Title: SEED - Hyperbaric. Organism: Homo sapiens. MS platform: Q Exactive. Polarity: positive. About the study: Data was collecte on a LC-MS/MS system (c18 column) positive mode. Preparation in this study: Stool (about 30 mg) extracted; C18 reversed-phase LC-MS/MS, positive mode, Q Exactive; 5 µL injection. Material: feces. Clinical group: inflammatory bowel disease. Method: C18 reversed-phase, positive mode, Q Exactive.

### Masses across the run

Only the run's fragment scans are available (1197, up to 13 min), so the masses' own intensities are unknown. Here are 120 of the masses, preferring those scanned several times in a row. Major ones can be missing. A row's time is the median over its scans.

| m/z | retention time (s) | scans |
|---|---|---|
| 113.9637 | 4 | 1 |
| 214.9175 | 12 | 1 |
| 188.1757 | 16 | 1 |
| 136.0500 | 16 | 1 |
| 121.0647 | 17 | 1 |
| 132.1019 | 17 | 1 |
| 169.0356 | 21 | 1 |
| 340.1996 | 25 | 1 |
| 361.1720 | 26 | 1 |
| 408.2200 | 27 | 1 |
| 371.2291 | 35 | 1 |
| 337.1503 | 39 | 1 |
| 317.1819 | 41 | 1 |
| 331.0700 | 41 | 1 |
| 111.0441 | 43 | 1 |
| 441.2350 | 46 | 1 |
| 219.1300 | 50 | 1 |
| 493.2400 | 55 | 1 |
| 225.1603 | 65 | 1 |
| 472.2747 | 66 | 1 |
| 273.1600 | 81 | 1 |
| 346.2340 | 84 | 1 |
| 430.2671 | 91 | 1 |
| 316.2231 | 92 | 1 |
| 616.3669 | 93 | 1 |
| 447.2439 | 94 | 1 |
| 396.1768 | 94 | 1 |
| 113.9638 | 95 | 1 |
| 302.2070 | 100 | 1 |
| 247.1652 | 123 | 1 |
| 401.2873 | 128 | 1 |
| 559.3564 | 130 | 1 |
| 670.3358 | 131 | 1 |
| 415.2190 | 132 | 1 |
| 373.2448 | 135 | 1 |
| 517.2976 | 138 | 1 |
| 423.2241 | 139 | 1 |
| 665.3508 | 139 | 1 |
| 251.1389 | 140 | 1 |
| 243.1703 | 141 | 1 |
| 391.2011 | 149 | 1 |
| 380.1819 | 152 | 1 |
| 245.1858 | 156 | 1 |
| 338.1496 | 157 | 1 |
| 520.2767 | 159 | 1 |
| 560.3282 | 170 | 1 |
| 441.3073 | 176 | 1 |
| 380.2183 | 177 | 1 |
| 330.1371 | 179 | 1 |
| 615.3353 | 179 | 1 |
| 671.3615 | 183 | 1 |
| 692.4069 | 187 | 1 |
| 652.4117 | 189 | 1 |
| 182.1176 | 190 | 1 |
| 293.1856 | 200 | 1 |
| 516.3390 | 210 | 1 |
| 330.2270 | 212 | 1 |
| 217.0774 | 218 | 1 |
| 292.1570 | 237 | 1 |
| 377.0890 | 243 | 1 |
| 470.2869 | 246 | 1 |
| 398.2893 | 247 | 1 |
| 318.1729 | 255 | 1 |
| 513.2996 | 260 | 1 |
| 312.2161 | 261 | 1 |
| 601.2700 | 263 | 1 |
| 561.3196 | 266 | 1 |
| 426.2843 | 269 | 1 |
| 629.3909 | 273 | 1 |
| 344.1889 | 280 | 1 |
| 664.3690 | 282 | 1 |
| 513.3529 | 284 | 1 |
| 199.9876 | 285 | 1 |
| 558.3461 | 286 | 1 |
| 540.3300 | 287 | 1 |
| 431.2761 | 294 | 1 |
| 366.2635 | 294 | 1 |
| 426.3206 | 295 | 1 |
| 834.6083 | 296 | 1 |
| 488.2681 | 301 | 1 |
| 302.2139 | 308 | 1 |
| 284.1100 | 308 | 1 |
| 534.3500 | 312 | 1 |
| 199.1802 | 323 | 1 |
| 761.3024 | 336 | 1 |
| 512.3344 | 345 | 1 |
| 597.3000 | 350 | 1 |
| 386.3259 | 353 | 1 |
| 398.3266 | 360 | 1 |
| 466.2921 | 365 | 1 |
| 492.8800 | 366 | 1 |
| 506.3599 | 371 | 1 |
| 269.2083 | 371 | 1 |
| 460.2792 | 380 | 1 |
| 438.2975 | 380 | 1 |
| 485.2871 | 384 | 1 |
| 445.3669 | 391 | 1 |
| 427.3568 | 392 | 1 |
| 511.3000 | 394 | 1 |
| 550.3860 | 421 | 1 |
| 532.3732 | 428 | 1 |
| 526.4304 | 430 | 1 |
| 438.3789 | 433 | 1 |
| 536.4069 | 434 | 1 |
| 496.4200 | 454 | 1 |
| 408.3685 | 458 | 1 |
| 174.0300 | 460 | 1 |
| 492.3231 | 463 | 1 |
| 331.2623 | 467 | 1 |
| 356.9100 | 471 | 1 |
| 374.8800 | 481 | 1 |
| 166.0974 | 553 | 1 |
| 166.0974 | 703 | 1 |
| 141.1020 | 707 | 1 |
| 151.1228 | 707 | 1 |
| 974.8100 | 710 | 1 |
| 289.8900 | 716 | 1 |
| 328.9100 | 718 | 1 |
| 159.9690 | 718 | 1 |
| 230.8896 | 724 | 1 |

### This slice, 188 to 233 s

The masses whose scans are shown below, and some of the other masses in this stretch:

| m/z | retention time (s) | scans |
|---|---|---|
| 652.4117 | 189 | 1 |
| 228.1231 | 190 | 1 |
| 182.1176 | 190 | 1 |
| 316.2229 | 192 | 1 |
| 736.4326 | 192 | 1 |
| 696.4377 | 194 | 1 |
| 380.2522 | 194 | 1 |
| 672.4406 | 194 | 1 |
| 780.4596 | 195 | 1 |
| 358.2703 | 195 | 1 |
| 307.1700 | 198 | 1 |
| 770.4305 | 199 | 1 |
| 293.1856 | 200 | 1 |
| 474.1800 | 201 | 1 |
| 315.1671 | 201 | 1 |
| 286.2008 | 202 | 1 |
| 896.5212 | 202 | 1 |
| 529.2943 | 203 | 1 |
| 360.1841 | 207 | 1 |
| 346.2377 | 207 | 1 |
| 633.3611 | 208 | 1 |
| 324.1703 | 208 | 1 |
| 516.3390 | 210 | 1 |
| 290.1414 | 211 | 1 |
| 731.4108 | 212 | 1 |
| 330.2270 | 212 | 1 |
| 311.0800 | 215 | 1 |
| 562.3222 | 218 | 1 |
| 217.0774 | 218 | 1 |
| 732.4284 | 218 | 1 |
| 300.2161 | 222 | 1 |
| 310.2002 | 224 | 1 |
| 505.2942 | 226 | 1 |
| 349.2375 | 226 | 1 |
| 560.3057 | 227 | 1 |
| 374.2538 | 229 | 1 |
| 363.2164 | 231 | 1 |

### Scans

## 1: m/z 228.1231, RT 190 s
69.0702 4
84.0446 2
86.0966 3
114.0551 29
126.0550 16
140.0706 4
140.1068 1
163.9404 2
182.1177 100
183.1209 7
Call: C11H18NO4+; most likely C11H17NO4 as [M+H]+. No structure assigned. Estimated probability 0.99.
Peaks: 182.1177: C10H16NO2+ (CH2O2 lost); 126.0550: C6H8NO2+; 114.0551: C5H8NO2+
Chance of each structure for C11H17NO4 [M+H]+: 0.15 2-(2,6-dioxopiperidin-1-yl)-4-methylpentanoic acid, CC(C)CC(C(=O)O)N1C(=O)CCCC1=O; 0.14 2-(2,6-dioxopiperidin-1-yl)-3-methylpentanoic acid, CCC(C)C(C(=O)O)N1C(=O)CCCC1=O; 0.08 2-(2,6-dioxopiperidin-1-yl)hexanoic acid, CCCCC(C(=O)O)N1C(=O)CCCC1=O; 0.63 not listed

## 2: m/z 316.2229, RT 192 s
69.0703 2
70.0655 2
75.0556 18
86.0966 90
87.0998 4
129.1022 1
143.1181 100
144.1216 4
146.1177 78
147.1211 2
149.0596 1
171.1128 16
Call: C15H30N3O4+; most likely C15H29N3O4 as [M+H]+. No structure assigned. Estimated probability 0.99.
Peaks: 171.1128: C8H15N2O2+; 146.1177: C7H16NO2+; 143.1181: C7H15N2O+; 86.0966: C5H12N+; 75.0556: C2H7N2O+

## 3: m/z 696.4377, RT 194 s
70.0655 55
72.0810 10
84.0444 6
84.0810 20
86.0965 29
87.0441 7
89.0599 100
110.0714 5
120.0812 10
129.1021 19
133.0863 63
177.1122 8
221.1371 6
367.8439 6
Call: Tentative composition C30H66NO16+. Estimated probability 0.67.
Peaks: 177.1122: C8H17O4+; 133.0863: C6H13O3+; 89.0599: C4H9O2+; 87.0441: C4H7O2+

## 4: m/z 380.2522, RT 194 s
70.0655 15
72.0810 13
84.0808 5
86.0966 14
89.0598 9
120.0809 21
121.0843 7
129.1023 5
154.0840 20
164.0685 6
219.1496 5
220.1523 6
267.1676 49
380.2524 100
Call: C18H35N3NaO4+; most likely C18H35N3O4 as [M+Na]+. No structure assigned. Estimated probability 0.90.
Peaks: 380.2524: C18H35N3NaO4+ (precursor); 267.1676: C12H24N2NaO3+; 164.0685: C7H11NNaO2+; 154.0840: C6H13NNaO2+; 129.1023: C6H13N2O+; 120.0809: C8H10N+; 86.0966: C5H12N+; 84.0808: C5H10N+; 72.0810: C4H10N+; 70.0655: C4H8N+

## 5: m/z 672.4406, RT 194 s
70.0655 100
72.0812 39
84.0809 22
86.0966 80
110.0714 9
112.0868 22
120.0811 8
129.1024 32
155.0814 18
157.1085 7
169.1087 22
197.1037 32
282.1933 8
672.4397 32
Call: By mass alone: 169.1087 C7H13N4O+, 157.1085 C6H13N4O+, 155.0814 C7H11N2O2+, 129.1024 C6H13N2O+, 120.0811 C8H10N+, 112.0868 C5H10N3+, 110.0714 C5H8N3+, 86.0966 C5H12N+, 84.0809 C5H10N+, 72.0812 C4H10N+, 70.0655 C4H8N+.

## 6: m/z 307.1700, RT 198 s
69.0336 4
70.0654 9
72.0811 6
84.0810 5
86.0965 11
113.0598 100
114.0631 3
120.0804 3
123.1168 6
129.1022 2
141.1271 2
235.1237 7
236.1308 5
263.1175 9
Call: By mass alone: 123.1168 C9H15+, 113.0598 C6H9O2+, 86.0965 C5H12N+, 84.0810 C5H10N+, 72.0811 C4H10N+, 70.0654 C4H8N+.

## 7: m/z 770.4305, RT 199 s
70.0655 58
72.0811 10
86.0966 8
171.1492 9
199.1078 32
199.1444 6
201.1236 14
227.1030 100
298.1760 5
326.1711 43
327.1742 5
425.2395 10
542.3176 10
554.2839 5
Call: C35H60N7O12+; most likely C35H59N7O12 as [M+H]+. No structure assigned. Estimated probability 0.94.
Peaks: 326.1711: C15H24N3O5+; 298.1760: C14H24N3O4+; 227.1030: C10H15N2O4+; 201.1236: C9H17N2O3+; 199.1444: C10H19N2O2+; 199.1078: C9H15N2O3+; 171.1492: C9H19N2O+; 86.0966: C5H12N+; 72.0811: C4H10N+; 70.0655: C4H8N+

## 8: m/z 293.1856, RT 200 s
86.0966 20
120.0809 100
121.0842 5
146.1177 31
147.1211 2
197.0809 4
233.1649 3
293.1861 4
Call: C16H25N2O3+; most likely C16H24N2O3 as [M+H]+. No structure assigned. Estimated probability 0.99. Likely class: Carboxylic acids and derivatives.
Peaks: 293.1861: C16H25N2O3+ (precursor); 146.1177: C7H16NO2+; 120.0809: C8H10N+; 86.0966: C5H12N+
Chance of each structure for C16H24N2O3 [M+H]+: 0.46 COC(=O)C(CC(C)C)NC(=O)C(N)Cc1ccccc1; 0.07 COC(=O)C(Cc1ccccc1)NC(=O)C(N)CC(C)C; 0.03 CCC(C)C(NC(=O)C(N)Cc1ccccc1)C(=O)OC (in silico); 0.44 not listed

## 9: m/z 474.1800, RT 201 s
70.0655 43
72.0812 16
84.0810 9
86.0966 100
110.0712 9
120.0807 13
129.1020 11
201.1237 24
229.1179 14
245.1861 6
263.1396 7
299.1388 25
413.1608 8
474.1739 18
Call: By mass alone: 129.1020 C6H13N2O+, 120.0807 C8H10N+, 110.0712 C5H8N3+, 86.0966 C5H12N+, 84.0810 C5H10N+, 72.0812 C4H10N+, 70.0655 C4H8N+. Ranked ion formulas (unconfirmed): C22H28N5O5S+, score 0.15.

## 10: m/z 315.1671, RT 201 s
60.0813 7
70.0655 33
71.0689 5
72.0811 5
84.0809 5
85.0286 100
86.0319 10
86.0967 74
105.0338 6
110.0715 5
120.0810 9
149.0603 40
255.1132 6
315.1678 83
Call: Appears at about the same time as scan 8, and the two masses fit one molecule, C16H24N2O3, as [M+H]+ there and [M+Na]+ here. So this ion is probably C16H24N2NaO3+.
Peaks: 315.1678: C16H24N2NaO3+ (precursor); 149.0603: C9H9O2+; 120.0810: C8H10N+; 105.0338: C7H5O+; 86.0967: C5H12N+; 85.0286: C4H5O2+; 84.0809: C5H10N+; 72.0811: C4H10N+; 70.0655: C4H8N+; 60.0813: C3H10N+

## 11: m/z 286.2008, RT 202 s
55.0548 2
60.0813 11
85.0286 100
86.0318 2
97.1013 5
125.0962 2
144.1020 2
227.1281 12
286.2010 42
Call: Ion formula C15H28NO4+; adduct and structure open. Estimated probability 1.00.
Peaks: 286.2010: C15H28NO4+ (precursor); 227.1281: C12H19O4+ (C3H9N lost); 97.1013: C7H13+; 85.0286: C4H5O2+; 60.0813: C3H10N+

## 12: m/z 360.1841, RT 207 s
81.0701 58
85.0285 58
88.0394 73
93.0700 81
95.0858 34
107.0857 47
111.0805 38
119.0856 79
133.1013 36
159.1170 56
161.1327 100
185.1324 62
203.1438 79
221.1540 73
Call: C17H30NO5S+; most likely C17H29NO5S as [M+H]+. No structure assigned. Estimated probability 0.89.
Peaks: 221.1540: C14H21O2+; 203.1438: C14H19O+; 185.1324: C14H17+; 161.1327: C12H17+; 159.1170: C12H15+; 133.1013: C10H13+; 119.0856: C9H11+; 111.0805: C7H11O+; 107.0857: C8H11+; 95.0858: C7H11+; 93.0700: C7H9+; 88.0394: C3H6NO2+; 85.0285: C4H5O2+; 81.0701: C6H9+

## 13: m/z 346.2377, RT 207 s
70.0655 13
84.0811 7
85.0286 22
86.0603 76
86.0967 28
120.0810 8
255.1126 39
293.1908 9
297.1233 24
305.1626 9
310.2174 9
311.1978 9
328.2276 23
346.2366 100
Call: C21H32NO3+; most likely C21H31NO3 as [M+H]+. No structure assigned. Estimated probability 0.71.
Peaks: 346.2366: C21H32NO3+ (precursor); 328.2276: C21H30NO2+ (H2O lost); 310.2174: C21H28NO+ (2 H2O lost); 293.1908: C21H25O+ (2 H2O + NH3 lost); 120.0810: C8H10N+; 86.0967: C5H12N+; 86.0603: C4H8NO+; 85.0286: C4H5O2+; 84.0811: C5H10N+; 70.0655: C4H8N+
Chance of each structure for C21H31NO3 [M+H]+: 0.09 CN1C(=O)CCC2(C)C3CCC4(C)C(=CC(=O)O)CCC4C3CCC12; 0.04 COC(=O)C1=CCC2C3CCC4N(C)C(=O)CCC4(C)C3CCC12C; 0.87 not listed

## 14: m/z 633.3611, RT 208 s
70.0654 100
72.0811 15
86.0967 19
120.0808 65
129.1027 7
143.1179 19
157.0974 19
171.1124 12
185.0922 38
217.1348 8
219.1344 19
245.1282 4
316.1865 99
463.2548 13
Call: C31H49N6O8+; most likely C31H48N6O8 as [M+H]+. No structure assigned. Estimated probability 0.86. Likely class: Polypeptides.
Peaks: 463.2548: C23H35N4O6+; 316.1865: C14H26N3O5+; 185.0922: C8H13N2O3+; 171.1124: C8H15N2O2+; 157.0974: C7H13N2O2+; 143.1179: C7H15N2O+; 129.1027: C6H13N2O+; 120.0808: C8H10N+; 86.0967: C5H12N+; 72.0811: C4H10N+; 70.0654: C4H8N+
Chance of each structure for C31H48N6O8 [M+H]+: 0.10 CCC(C)C(NC(=O)C(CO)NC(=O)C1CCCN1C(=O)C(Cc1ccccc1)NC(=O)C(NC(=O)C(C)N)C(C)C)C(=O)O; 0.04 CC(C)CC(NC(=O)C(CO)NC(=O)C1CCCN1C(=O)C(Cc1ccccc1)NC(=O)C(NC(=O)C(C)N)C(C)C)C(=O)O (in silico); 0.86 not listed

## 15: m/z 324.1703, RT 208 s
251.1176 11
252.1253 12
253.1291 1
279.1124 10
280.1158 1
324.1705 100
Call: [M+H]+ of C19H21N3O2; a weak lead is COc1ccc(-c2nc3ccc(C)cn3c2CC(=O)N(C)C)cc1 or something close to it. Estimated probability 0.52. Likely class: Azoles.
Peaks: 324.1705: C19H22N3O2+ (precursor); 279.1124: C17H15N2O2+ (C2H7N lost); 252.1253: C16H16N2O+•; 251.1176: C16H15N2O+ (C3H7NO lost)
Chance of each structure for C19H21N3O2 [M+H]+: 0.13 COc1ccc(-c2nc3ccc(C)cn3c2CC(=O)N(C)C)cc1; 0.06 Cc1ccc(-c2[nH]c3cc(=O)c(C)cn3c2CC(=O)N(C)C)cc1; 0.05 Cc1ccc(-c2nc3c(O)cc(C)cn3c2CC(=O)N(C)C)cc1; 0.76 not listed

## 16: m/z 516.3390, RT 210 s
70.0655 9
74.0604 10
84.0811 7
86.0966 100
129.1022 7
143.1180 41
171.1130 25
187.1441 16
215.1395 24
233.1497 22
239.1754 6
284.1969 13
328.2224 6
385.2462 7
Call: C24H46N5O7+; most likely C24H45N5O7 as [M+H]+. No structure assigned. Estimated probability 1.00.
Peaks: 328.2224: C16H30N3O4+; 284.1969: C14H26N3O3+; 239.1754: C13H23N2O2+; 233.1497: C10H21N2O4+; 215.1395: C10H19N2O3+; 187.1441: C9H19N2O2+; 171.1130: C8H15N2O2+; 143.1180: C7H15N2O+; 129.1022: C6H13N2O+; 86.0966: C5H12N+; 84.0811: C5H10N+; 74.0604: C3H8NO+; 70.0655: C4H8N+

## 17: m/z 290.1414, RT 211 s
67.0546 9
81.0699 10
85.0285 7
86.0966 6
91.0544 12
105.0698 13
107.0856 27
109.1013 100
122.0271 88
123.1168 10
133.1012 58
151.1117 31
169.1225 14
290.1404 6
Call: C13H24NO4S+; most likely C13H23NO4S as [M+H]+. No structure assigned. Estimated probability 0.95.
Peaks: 290.1404: C13H24NO4S+ (precursor); 169.1225: C10H17O2+; 151.1117: C10H15O+; 133.1012: C10H13+; 123.1168: C9H15+; 122.0271: C3H8NO2S+; 109.1013: C8H13+; 107.0856: C8H11+; 105.0698: C8H9+; 91.0544: C7H7+; 86.0966: C5H12N+; 85.0285: C4H5O2+; 81.0699: C6H9+; 67.0546: C5H7+

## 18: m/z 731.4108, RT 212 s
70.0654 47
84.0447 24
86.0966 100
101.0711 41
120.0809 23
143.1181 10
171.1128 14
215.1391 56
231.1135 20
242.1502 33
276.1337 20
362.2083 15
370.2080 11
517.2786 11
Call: C35H55N8O9+; most likely C35H54N8O9 as [M+H]+. No structure assigned. Estimated probability 0.96.
Peaks: 276.1337: C14H18N3O3+; 242.1502: C11H20N3O3+; 231.1135: C13H15N2O2+; 215.1391: C10H19N2O3+; 171.1128: C8H15N2O2+; 143.1181: C7H15N2O+; 120.0809: C8H10N+; 101.0711: C4H9N2O+; 86.0966: C5H12N+; 84.0447: C4H6NO+; 70.0654: C4H8N+

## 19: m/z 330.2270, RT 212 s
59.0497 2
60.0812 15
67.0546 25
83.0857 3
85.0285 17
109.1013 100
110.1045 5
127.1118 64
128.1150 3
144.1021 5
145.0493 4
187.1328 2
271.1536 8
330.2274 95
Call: C17H32NO5+; most likely C17H31NO5 as [M+H]+. No structure assigned. Estimated probability 0.90.
Peaks: 330.2274: C17H32NO5+ (precursor); 271.1536: C14H23O5+ (C3H9N lost); 144.1021: C7H14NO2+; 127.1118: C8H15O+; 109.1013: C8H13+; 85.0285: C4H5O2+; 67.0546: C5H7+; 60.0812: C3H10N+

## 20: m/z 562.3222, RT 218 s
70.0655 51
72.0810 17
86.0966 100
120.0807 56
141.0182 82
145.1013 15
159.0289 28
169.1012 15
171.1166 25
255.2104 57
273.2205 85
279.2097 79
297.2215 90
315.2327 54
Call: Tentative composition C27H48NO11+. Estimated probability 0.59.
Peaks: 297.2215: C21H29O+; 279.2097: C21H27+; 273.2205: C19H29O+; 255.2104: C19H27+; 171.1166: C13H15+; 169.1012: C13H13+; 159.0289: C6H7O5+; 145.1013: C11H13+; 141.0182: C6H5O4+

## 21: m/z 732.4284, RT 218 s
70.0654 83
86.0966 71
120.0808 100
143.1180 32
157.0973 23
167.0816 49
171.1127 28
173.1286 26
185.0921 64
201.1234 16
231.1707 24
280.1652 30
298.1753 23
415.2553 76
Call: C36H58N7O9+; most likely C36H57N7O9 as [M+H]+. No structure assigned. Estimated probability 0.96.
Peaks: 415.2553: C19H35N4O6+; 298.1753: C14H24N3O4+; 280.1652: C14H22N3O3+; 231.1707: C11H23N2O3+; 201.1234: C9H17N2O3+; 185.0921: C8H13N2O3+; 173.1286: C8H17N2O2+; 171.1127: C8H15N2O2+; 167.0816: C8H11N2O2+; 157.0973: C7H13N2O2+; 143.1180: C7H15N2O+; 120.0808: C8H10N+; 86.0966: C5H12N+; 70.0654: C4H8N+

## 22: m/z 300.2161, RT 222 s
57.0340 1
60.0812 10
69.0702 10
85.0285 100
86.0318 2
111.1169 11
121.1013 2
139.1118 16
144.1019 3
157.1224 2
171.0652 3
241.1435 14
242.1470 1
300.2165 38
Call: Level 3: CAR 9:1 | C16H29NO4 | [M+H]+.
Peaks: 300.2165: C16H30NO4+ (precursor); 241.1435: C13H21O4+ (C3H9N lost); 139.1118: C9H15O+; 111.1169: C8H15+; 85.0285: C4H5O2+; 69.0702: C5H9+; 60.0812: C3H10N+

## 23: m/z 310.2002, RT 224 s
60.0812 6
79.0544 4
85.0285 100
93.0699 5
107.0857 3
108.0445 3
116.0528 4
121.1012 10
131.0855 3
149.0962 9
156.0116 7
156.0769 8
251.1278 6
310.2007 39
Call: Level 3: CAR 10:3 | C17H27NO4 | [M+H]+. Double-bond position and branching are not determined.
Peaks: 310.2007: C17H28NO4+ (precursor); 251.1278: C14H19O4+ (C3H9N lost); 149.0962: C10H13O+; 121.1012: C9H13+; 93.0699: C7H9+; 85.0285: C4H5O2+; 79.0544: C6H7+; 60.0812: C3H10N+

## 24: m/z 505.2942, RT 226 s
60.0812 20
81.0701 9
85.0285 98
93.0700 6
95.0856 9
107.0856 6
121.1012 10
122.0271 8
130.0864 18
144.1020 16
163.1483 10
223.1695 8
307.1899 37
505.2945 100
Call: By mass alone: 163.1483 C12H19+, 144.1020 C7H14NO2+, 130.0864 C6H12NO2+, 121.1012 C9H13+, 107.0856 C8H11+, 95.0856 C7H11+, 93.0700 C7H9+, 85.0285 C4H5O2+, 81.0701 C6H9+, 60.0812 C3H10N+. Ranked ion formulas (unconfirmed): C24H45N2O7S+, score 0.28.

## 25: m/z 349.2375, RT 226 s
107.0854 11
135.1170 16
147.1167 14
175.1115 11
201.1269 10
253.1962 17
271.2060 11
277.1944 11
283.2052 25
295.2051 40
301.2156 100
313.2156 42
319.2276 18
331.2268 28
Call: Ion formula C21H33O4+; adduct and structure open. Estimated probability 1.00.
Peaks: 331.2268: C21H31O3+ (H2O lost); 319.2276: C20H31O3+ (CH2O lost); 313.2156: C21H29O2+ (2 H2O lost); 301.2156: C20H29O2+ (CH4O2 lost); 295.2051: C21H27O+ (3 H2O lost); 283.2052: C20H27O+; 277.1944: C21H25+; 271.2060: C19H27O+ (C2H6O3 lost); 201.1269: C14H17O+; 175.1115: C12H15O+; 147.1167: C11H15+; 135.1170: C10H15+; 107.0854: C8H11+

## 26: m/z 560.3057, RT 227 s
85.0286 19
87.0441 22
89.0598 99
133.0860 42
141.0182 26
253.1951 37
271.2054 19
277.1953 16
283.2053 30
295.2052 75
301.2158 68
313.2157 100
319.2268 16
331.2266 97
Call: C27H46NO11+; most likely C27H42O11 as [M+NH4]+. No structure assigned. Estimated probability 0.88.
Peaks: 331.2266: C21H31O3+; 319.2268: C20H31O3+; 301.2158: C20H29O2+; 295.2052: C21H27O+; 283.2053: C20H27O+; 277.1953: C21H25+; 271.2054: C19H27O+; 253.1951: C19H25+; 141.0182: C6H5O4+; 133.0860: C6H13O3+; 89.0598: C4H9O2+; 87.0441: C4H7O2+; 85.0286: C4H5O2+
Chance of each structure for C27H42O11 [M+NH4]+: 0.12 CC12CCC(OC3OC(C(=O)O)C(O)C(O)C3O)CC1CCC1C2C(O)CC2(C)C1CCC2(O)C(=O)CO; 0.09 Cortolone-3-glucuronide, CC12CC(OC3OC(C(=O)O)C(O)C(O)C3O)CCC1CCC1C2C(=O)CC2(C)C1CCC2(O)C(O)CO; 0.79 not listed

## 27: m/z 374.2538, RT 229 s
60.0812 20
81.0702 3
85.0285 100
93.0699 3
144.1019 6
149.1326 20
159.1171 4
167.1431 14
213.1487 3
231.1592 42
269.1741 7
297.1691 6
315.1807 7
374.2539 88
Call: CAR 12:1;O2, C19H35NO6, [M+H]+; acylcarnitine by its class-specific fragments.
Peaks: 374.2539: C19H36NO6+ (precursor); 315.1807: C16H27O6+ (C3H9N lost); 297.1691: C16H25O5+; 269.1741: C15H25O4+; 231.1592: C12H23O4+; 167.1431: C11H19O+; 149.1326: C11H17+; 144.1019: C7H14NO2+; 85.0285: C4H5O2+; 60.0812: C3H10N+

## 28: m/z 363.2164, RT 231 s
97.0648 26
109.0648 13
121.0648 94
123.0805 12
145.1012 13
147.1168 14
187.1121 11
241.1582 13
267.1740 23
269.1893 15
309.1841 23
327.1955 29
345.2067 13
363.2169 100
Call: Putatively Hydrocortisone (C21H30O5, [M+H]+): CC12CCC(=O)C=C1CCC1C2C(O)CC2(C)C1CCC2(O)C(=O)CO.
Peaks: 363.2169: C21H31O5+ (precursor); 345.2067: C21H29O4+ (H2O lost); 327.1955: C21H27O3+ (2 H2O lost); 309.1841: C21H25O2+ (3 H2O lost); 269.1893: C19H25O+ (C2H6O4 lost); 267.1740: C19H23O+; 241.1582: C17H21O+; 187.1121: C13H15O+; 147.1168: C11H15+; 145.1012: C11H13+; 123.0805: C8H11O+; 121.0648: C8H9O+; 109.0648: C7H9O+; 97.0648: C6H9O+

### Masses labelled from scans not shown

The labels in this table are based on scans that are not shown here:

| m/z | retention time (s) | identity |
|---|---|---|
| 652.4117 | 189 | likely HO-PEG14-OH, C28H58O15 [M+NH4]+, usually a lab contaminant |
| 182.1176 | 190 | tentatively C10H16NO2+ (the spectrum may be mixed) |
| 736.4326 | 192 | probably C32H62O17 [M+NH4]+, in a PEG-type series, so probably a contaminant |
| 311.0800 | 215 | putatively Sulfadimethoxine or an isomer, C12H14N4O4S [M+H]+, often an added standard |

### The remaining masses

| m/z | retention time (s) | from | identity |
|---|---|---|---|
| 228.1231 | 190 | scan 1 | probably C11H17NO4 [M+H]+ |
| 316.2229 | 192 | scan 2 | probably C15H29N3O4 [M+H]+ |
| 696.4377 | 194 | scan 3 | tentatively C30H66NO16+ |
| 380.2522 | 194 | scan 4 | probably C18H35N3O4 [M+Na]+ |
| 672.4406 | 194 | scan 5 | unassigned |
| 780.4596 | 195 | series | likely a PEG-type polymer or detergent, in a series with steps of C2H4O |
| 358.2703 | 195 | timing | probably [M+H]+ of the molecule that gives 380.2522 (C18H35N3O4) |
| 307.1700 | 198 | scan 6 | unassigned |
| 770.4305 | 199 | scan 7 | probably C35H59N7O12 [M+H]+ |
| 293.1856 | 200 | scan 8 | probably C16H24N2O3 [M+H]+ |
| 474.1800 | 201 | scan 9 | unassigned |
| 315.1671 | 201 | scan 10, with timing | probably [M+Na]+ of the molecule that gives 293.1856 (C16H24N2O3) |
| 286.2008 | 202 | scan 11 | C15H28NO4+ |
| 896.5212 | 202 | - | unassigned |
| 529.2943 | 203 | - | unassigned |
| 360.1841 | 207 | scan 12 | probably C17H29NO5S [M+H]+ |
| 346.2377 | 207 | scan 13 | probably C21H31NO3 [M+H]+ |
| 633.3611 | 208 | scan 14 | probably C31H48N6O8 [M+H]+ |
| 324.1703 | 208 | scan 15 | tentatively COc1ccc(-c2nc3ccc(C)cn3c2CC(=O)N(C)C)cc1 or an isomer, C19H21N3O2 [M+H]+ |
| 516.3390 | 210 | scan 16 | probably C24H45N5O7 [M+H]+ |
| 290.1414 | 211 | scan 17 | probably C13H23NO4S [M+H]+ |
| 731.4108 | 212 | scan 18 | probably C35H54N8O9 [M+H]+ |
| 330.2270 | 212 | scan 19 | probably C17H31NO5 [M+H]+ |
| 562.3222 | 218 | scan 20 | tentatively C27H48NO11+ |
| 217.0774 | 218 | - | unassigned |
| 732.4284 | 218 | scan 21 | probably C36H57N7O9 [M+H]+ |
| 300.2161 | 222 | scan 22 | CAR 9:1, C16H29NO4 [M+H]+ |
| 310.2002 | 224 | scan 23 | CAR 10:3, C17H27NO4 [M+H]+ |
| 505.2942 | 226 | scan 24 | unassigned |
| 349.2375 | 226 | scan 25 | C21H33O4+ |
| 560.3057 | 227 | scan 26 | probably C27H42O11 [M+NH4]+ |
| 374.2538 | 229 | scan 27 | CAR 12:1;O2, C19H35NO6 [M+H]+ |
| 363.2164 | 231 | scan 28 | putatively Hydrocortisone, C21H30O5 [M+H]+ |

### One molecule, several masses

- At 194 s, 2 masses probably come from one molecule, C18H35N3O4: 380.2522 [M+Na]+ and 358.2703 [M+H]+.
- At 200 s, 2 masses probably come from one molecule, C16H24N2O3: 293.1856 [M+H]+ and 315.1671 [M+Na]+.